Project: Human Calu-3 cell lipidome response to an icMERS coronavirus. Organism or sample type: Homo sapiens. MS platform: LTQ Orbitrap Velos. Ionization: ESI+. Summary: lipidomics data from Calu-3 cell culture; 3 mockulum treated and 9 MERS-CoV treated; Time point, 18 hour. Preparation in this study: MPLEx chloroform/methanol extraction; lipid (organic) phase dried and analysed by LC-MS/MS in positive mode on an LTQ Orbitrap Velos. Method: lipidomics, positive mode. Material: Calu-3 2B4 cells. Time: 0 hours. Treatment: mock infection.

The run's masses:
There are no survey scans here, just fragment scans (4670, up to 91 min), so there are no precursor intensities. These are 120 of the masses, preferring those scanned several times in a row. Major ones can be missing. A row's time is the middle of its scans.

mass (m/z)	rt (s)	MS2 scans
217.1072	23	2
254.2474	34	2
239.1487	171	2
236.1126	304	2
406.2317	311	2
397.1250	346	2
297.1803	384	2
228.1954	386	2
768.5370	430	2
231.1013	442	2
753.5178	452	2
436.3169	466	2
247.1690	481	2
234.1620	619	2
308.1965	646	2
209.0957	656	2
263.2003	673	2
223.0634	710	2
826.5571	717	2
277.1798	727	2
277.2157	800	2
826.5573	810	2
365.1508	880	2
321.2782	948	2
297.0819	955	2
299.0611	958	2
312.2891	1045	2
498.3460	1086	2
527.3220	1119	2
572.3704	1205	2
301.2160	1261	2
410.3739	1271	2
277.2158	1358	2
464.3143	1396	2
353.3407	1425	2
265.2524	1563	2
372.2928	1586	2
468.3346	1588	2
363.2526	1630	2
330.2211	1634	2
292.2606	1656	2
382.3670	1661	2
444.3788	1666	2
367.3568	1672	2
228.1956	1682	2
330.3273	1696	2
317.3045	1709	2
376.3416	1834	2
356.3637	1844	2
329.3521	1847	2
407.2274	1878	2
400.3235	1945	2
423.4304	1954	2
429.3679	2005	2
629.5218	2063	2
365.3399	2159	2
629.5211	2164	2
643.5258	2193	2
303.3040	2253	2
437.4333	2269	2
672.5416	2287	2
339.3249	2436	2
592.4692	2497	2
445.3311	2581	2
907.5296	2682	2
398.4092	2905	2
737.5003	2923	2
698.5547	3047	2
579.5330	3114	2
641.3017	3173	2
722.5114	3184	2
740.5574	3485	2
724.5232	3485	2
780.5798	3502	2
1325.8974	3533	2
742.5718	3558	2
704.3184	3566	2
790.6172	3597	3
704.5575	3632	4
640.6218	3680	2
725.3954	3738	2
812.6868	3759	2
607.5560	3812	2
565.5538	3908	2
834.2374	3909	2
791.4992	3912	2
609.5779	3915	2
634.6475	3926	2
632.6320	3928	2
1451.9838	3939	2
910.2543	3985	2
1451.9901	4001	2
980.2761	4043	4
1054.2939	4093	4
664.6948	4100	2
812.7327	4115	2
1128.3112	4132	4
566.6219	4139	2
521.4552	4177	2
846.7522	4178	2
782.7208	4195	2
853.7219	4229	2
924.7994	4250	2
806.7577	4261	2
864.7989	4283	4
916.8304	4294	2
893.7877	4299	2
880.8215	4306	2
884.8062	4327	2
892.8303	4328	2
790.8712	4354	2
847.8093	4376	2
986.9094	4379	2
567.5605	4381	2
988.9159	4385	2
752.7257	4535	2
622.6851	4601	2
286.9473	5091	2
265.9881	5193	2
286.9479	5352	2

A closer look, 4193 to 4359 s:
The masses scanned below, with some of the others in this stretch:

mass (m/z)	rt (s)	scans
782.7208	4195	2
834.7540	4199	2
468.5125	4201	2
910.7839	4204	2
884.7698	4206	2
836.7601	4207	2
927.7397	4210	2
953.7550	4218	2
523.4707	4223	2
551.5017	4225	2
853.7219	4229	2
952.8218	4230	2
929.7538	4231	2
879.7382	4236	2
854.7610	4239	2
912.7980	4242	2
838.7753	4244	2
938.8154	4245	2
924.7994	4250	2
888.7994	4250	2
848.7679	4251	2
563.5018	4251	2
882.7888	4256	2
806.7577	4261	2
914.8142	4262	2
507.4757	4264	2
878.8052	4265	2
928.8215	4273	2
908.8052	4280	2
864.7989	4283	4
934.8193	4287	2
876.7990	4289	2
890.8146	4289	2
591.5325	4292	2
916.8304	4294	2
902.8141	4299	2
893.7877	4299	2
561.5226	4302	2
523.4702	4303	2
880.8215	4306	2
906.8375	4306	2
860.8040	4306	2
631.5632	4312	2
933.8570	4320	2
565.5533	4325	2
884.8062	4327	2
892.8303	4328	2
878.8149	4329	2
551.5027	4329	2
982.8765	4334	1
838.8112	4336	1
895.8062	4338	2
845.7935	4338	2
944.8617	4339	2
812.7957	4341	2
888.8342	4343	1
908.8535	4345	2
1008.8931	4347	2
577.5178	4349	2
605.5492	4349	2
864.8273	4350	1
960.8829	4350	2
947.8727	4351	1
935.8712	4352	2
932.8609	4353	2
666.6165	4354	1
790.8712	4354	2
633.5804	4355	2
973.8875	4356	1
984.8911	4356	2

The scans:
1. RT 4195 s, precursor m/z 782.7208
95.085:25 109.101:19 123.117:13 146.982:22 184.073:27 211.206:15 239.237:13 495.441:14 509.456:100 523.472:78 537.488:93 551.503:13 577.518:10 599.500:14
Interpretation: [M+NH4]+ of TG 45:0, C48H92O6 (rule-based lipid annotation). Only the total of carbons and double bonds is known.
Assigned peaks:
  95.085 C7H11+
  109.101 C8H13+
  123.117 C9H15+
  211.206 C14H27O+
  239.237 C16H31O+
  495.441 C31H59O4+
  509.456 C32H61O4+
  523.472 C33H63O4+
  537.488 C34H65O4+
  551.503 C35H67O4+

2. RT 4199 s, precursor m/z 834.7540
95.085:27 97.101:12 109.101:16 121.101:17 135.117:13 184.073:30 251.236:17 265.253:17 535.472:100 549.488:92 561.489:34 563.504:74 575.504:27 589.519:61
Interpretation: triacylglycerol; TG 49:2; C52H96O6; [M+NH4]+.
Assigned peaks:
  95.085 C7H11+
  97.101 C7H13+
  109.101 C8H13+
  121.101 C9H13+
  135.117 C10H15+
  251.236 C17H31O+
  265.253 C18H33O+
  535.472 C34H63O4+
  549.488 C35H65O4+
  561.489 C36H65O4+
  563.504 C36H67O4+
  575.504 C37H67O4+
  589.519 C38H69O4+

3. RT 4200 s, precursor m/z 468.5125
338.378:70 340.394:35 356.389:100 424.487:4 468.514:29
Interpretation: Likely formula C31H66NO ([M]+, ion C31H66NO+).
Assigned peaks:
  338.378 C23H48N+
  340.394 C23H50N+
  356.389 C23H50NO+
  468.514 precursor

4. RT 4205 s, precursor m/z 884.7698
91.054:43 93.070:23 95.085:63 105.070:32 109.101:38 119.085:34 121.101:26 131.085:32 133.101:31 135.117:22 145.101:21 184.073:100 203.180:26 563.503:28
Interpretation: [M+NH4]+ of TG 53:5, C56H98O6; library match, given at the level the spectrum supports.
Assigned peaks:
  91.054 C7H7+
  93.070 C7H9+
  95.085 C7H11+
  105.070 C8H9+
  109.101 C8H13+
  119.085 C9H11+
  121.101 C9H13+
  131.085 C10H11+
  133.101 C10H13+
  135.117 C10H15+
  145.101 C11H13+
  203.180 C15H23+
  563.503 C36H67O4+

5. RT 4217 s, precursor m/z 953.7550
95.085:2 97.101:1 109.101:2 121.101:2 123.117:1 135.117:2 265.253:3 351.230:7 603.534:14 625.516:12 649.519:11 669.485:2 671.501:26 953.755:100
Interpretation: Ion formula probably C61H102NaO6+.
Assigned peaks:
  95.085 C7H11+
  97.101 C7H13+
  109.101 C8H13+
  121.101 C9H13+
  135.117 C10H15+
  265.253 C18H33O+
  351.230 C22H32NaO2+
  649.519 C43H69O4+
  669.485 C43H66NaO4+
  953.755 precursor

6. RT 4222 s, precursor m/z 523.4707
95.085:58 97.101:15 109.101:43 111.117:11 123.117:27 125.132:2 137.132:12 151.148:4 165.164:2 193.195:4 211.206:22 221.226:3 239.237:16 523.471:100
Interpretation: Composition C33H63O4+; not identified further.
Assigned peaks:
  95.085 C7H11+
  97.101 C7H13+
  109.101 C8H13+
  111.117 C8H15+
  123.117 C9H15+
  137.132 C10H17+
  151.148 C11H19+
  193.195 C14H25+
  211.206 C14H27O+
  221.226 C16H29+
  239.237 C16H31O+
  523.471 precursor

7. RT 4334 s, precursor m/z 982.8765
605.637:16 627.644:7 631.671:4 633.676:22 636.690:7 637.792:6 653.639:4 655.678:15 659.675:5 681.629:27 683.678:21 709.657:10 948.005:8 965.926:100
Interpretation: Ion formula probably C63H116NO6+.

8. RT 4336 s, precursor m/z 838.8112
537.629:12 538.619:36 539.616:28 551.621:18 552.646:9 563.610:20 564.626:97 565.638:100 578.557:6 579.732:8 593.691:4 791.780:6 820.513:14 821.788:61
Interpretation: Ion formula probably C53H106NO5+. The selected precursor is its M+2 isotope peak.

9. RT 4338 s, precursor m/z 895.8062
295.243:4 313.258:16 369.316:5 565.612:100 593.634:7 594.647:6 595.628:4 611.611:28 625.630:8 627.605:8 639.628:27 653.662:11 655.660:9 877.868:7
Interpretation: Composition C59H107O5+; not identified further. This scan alone may not settle the call.

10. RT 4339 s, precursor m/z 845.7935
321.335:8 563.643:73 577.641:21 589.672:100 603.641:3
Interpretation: Ion formula probably C55H105O5+. This scan alone may not settle the call.

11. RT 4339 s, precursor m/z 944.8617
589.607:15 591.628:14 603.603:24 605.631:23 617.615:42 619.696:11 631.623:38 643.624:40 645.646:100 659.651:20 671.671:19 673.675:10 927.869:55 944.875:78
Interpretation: Ion formula probably C60H114NO6+.

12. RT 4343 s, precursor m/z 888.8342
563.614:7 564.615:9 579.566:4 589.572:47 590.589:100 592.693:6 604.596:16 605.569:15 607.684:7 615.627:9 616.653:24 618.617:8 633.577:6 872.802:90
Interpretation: Ion formula probably C57H110NO5+. This scan alone may not settle the call.
Assigned peaks:
  563.614 C39H79O+
  590.589 C39H76NO2+
  618.617 C41H80NO2+
  872.802 C56H106NO5+

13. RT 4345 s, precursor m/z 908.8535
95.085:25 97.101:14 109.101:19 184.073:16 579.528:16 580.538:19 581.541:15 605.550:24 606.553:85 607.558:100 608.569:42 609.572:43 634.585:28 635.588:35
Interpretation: Ion formula probably C57H112NO6+. The selected precursor is its M+2 isotope peak.

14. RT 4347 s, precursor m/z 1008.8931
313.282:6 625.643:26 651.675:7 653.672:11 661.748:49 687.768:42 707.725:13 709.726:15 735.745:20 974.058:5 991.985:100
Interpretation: Ion formula probably C65H118NO6+. This scan alone may not settle the call.

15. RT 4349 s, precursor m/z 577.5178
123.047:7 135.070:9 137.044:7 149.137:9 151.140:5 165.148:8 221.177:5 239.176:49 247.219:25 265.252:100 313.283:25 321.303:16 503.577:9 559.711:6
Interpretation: Ion formula probably C37H69O4+.

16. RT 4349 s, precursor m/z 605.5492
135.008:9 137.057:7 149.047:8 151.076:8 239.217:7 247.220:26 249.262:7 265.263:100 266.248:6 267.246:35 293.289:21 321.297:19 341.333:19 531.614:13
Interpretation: Composition C39H73O4+; not identified further. This scan alone may not settle the call. Much of the strong signal is not assigned to this ion.

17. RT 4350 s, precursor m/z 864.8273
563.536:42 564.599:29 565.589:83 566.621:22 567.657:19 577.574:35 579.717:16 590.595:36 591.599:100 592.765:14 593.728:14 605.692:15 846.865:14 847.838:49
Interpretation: Ion formula probably C55H108NO5+. The selected precursor is its M+2 isotope peak.

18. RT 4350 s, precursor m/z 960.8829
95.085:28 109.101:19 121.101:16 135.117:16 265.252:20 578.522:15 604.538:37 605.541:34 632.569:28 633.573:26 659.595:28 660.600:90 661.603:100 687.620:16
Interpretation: Composition C61H116NO6+; not identified further. The selected precursor is its M+2 isotope peak.

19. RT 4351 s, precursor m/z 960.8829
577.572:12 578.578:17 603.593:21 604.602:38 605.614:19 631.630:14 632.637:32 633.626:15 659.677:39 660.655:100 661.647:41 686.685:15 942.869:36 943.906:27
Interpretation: Composition C61H116NO6+; not identified further. The selected precursor is its M+2 isotope peak.

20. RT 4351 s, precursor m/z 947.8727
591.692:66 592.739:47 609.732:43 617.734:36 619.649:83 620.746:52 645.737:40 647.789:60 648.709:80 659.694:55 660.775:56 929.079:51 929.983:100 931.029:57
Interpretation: Ion formula probably C59H115N2O6+. This ion alone may not settle the call.

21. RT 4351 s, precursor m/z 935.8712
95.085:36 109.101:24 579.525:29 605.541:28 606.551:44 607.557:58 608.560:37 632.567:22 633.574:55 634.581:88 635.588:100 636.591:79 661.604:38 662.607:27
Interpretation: Fragments with one fitting formula: 109.101 C8H13+, 95.085 C7H11+.

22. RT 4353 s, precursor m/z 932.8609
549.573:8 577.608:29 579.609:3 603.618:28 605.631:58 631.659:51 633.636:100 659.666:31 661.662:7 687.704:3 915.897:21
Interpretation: Ion formula probably C59H114NO6+.

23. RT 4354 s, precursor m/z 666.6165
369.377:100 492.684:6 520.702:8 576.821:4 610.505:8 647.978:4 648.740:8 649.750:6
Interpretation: Ion formula probably C45H80NO2+. This scan alone may not settle the call. Much of the strong signal is not assigned to this ion.

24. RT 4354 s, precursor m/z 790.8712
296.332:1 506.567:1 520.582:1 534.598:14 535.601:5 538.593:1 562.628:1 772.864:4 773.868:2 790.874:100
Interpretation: [M+H]+ of C54H111NO; a weak lead is N,N-dioctadecyloctadecan-1-amine oxide, CCCCCCCCCCCCCCCCCC[N+]([O-])(CCCCCCCCCCCCCCCCCC)CCCCCCCCCCCCCCCCCC or something close to it.
Assigned peaks:
  296.332 C20H42N+
  506.567 C35H72N+
  520.582 C36H74N+
  534.598 C37H76N+
  538.593 C36H76NO+
  562.628 C39H80N+
  772.864 C54H110N+
  790.874 precursor

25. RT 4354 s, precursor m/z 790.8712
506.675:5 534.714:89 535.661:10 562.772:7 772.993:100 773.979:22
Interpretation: Ion formula probably C54H112NO+. This scan alone may not settle the call.

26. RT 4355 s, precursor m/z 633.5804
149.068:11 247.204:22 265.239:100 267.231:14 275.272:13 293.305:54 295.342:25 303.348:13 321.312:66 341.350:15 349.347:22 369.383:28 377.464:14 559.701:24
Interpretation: Ion formula probably C41H77O4+. This scan alone may not settle the call. Much of the strong signal is not assigned to this ion.

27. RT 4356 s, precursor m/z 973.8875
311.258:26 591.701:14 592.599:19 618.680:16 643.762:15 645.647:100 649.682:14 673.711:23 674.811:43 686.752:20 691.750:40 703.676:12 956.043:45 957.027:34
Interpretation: Ion formula probably C61H117N2O6+. This ion alone may not settle the call.

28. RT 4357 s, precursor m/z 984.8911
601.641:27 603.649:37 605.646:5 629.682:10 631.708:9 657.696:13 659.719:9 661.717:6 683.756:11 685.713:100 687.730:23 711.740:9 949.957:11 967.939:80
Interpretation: Ion formula probably C63H118NO6+. This scan alone may not settle the call.

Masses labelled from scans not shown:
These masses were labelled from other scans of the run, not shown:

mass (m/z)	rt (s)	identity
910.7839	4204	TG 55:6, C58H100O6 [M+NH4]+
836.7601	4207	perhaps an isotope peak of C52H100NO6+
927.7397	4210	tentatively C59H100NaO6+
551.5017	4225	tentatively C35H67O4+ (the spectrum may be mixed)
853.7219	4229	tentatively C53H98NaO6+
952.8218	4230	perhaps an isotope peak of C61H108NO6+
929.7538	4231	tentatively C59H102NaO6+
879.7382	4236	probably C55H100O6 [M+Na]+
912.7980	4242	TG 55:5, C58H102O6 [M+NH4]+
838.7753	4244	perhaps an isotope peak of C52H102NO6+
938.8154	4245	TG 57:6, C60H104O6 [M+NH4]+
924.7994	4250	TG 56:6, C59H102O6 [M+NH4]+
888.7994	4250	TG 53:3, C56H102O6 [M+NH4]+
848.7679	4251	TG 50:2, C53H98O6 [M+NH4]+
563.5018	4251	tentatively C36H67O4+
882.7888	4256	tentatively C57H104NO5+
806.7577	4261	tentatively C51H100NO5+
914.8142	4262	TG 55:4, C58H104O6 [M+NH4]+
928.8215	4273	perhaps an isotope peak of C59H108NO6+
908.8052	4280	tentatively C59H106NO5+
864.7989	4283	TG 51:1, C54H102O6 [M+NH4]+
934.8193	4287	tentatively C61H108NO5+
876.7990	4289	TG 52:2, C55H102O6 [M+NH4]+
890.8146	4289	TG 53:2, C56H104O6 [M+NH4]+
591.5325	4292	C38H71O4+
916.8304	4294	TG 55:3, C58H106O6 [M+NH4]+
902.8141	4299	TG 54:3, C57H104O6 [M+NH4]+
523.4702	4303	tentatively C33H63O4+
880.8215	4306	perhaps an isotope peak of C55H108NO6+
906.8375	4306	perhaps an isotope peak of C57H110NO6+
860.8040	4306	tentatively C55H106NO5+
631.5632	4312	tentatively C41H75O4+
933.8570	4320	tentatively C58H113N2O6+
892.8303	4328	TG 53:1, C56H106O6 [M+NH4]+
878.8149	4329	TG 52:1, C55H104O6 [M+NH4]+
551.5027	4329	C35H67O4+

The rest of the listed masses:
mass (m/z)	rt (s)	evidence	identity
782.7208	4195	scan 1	TG 45:0, C48H92O6 [M+NH4]+
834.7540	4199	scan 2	TG 49:2, C52H96O6 [M+NH4]+
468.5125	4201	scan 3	probably C31H66NO [M]+
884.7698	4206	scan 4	putatively TG 53:5, C56H98O6 [M+NH4]+
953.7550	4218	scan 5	tentatively C61H102NaO6+
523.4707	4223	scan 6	C33H63O4+
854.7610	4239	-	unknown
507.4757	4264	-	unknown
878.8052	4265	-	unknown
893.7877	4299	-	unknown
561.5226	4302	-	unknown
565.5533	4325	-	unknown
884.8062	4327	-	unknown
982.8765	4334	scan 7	tentatively C63H116NO6+
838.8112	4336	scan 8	perhaps an isotope peak of C53H106NO5+
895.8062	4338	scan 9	probably C59H107O5+
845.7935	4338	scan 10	tentatively C55H105O5+
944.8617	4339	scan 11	tentatively C60H114NO6+
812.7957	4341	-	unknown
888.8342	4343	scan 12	tentatively C57H110NO5+
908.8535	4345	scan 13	perhaps an isotope peak of C57H112NO6+
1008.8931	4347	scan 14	tentatively C65H118NO6+
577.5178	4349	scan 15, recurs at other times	tentatively C37H69O4+ (perhaps background, or a peak's tail)
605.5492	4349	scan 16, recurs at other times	probably C39H73O4+ (the spectrum may be mixed) (perhaps background, or a peak's tail)
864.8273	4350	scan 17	perhaps an isotope peak of C55H108NO5+
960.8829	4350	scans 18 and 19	perhaps an isotope peak of C61H116NO6+
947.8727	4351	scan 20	tentatively C59H115N2O6+
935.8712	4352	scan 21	unknown
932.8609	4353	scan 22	tentatively C59H114NO6+
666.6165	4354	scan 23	tentatively C45H80NO2+ (the spectrum may be mixed)
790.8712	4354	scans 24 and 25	tentatively N,N-dioctadecyloctadecan-1-amine oxide or an isomer, C54H111NO [M+H]+, usually a lab contaminant
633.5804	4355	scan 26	tentatively C41H77O4+ (the spectrum may be mixed)
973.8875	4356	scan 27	tentatively C61H117N2O6+
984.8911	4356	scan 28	tentatively C63H118NO6+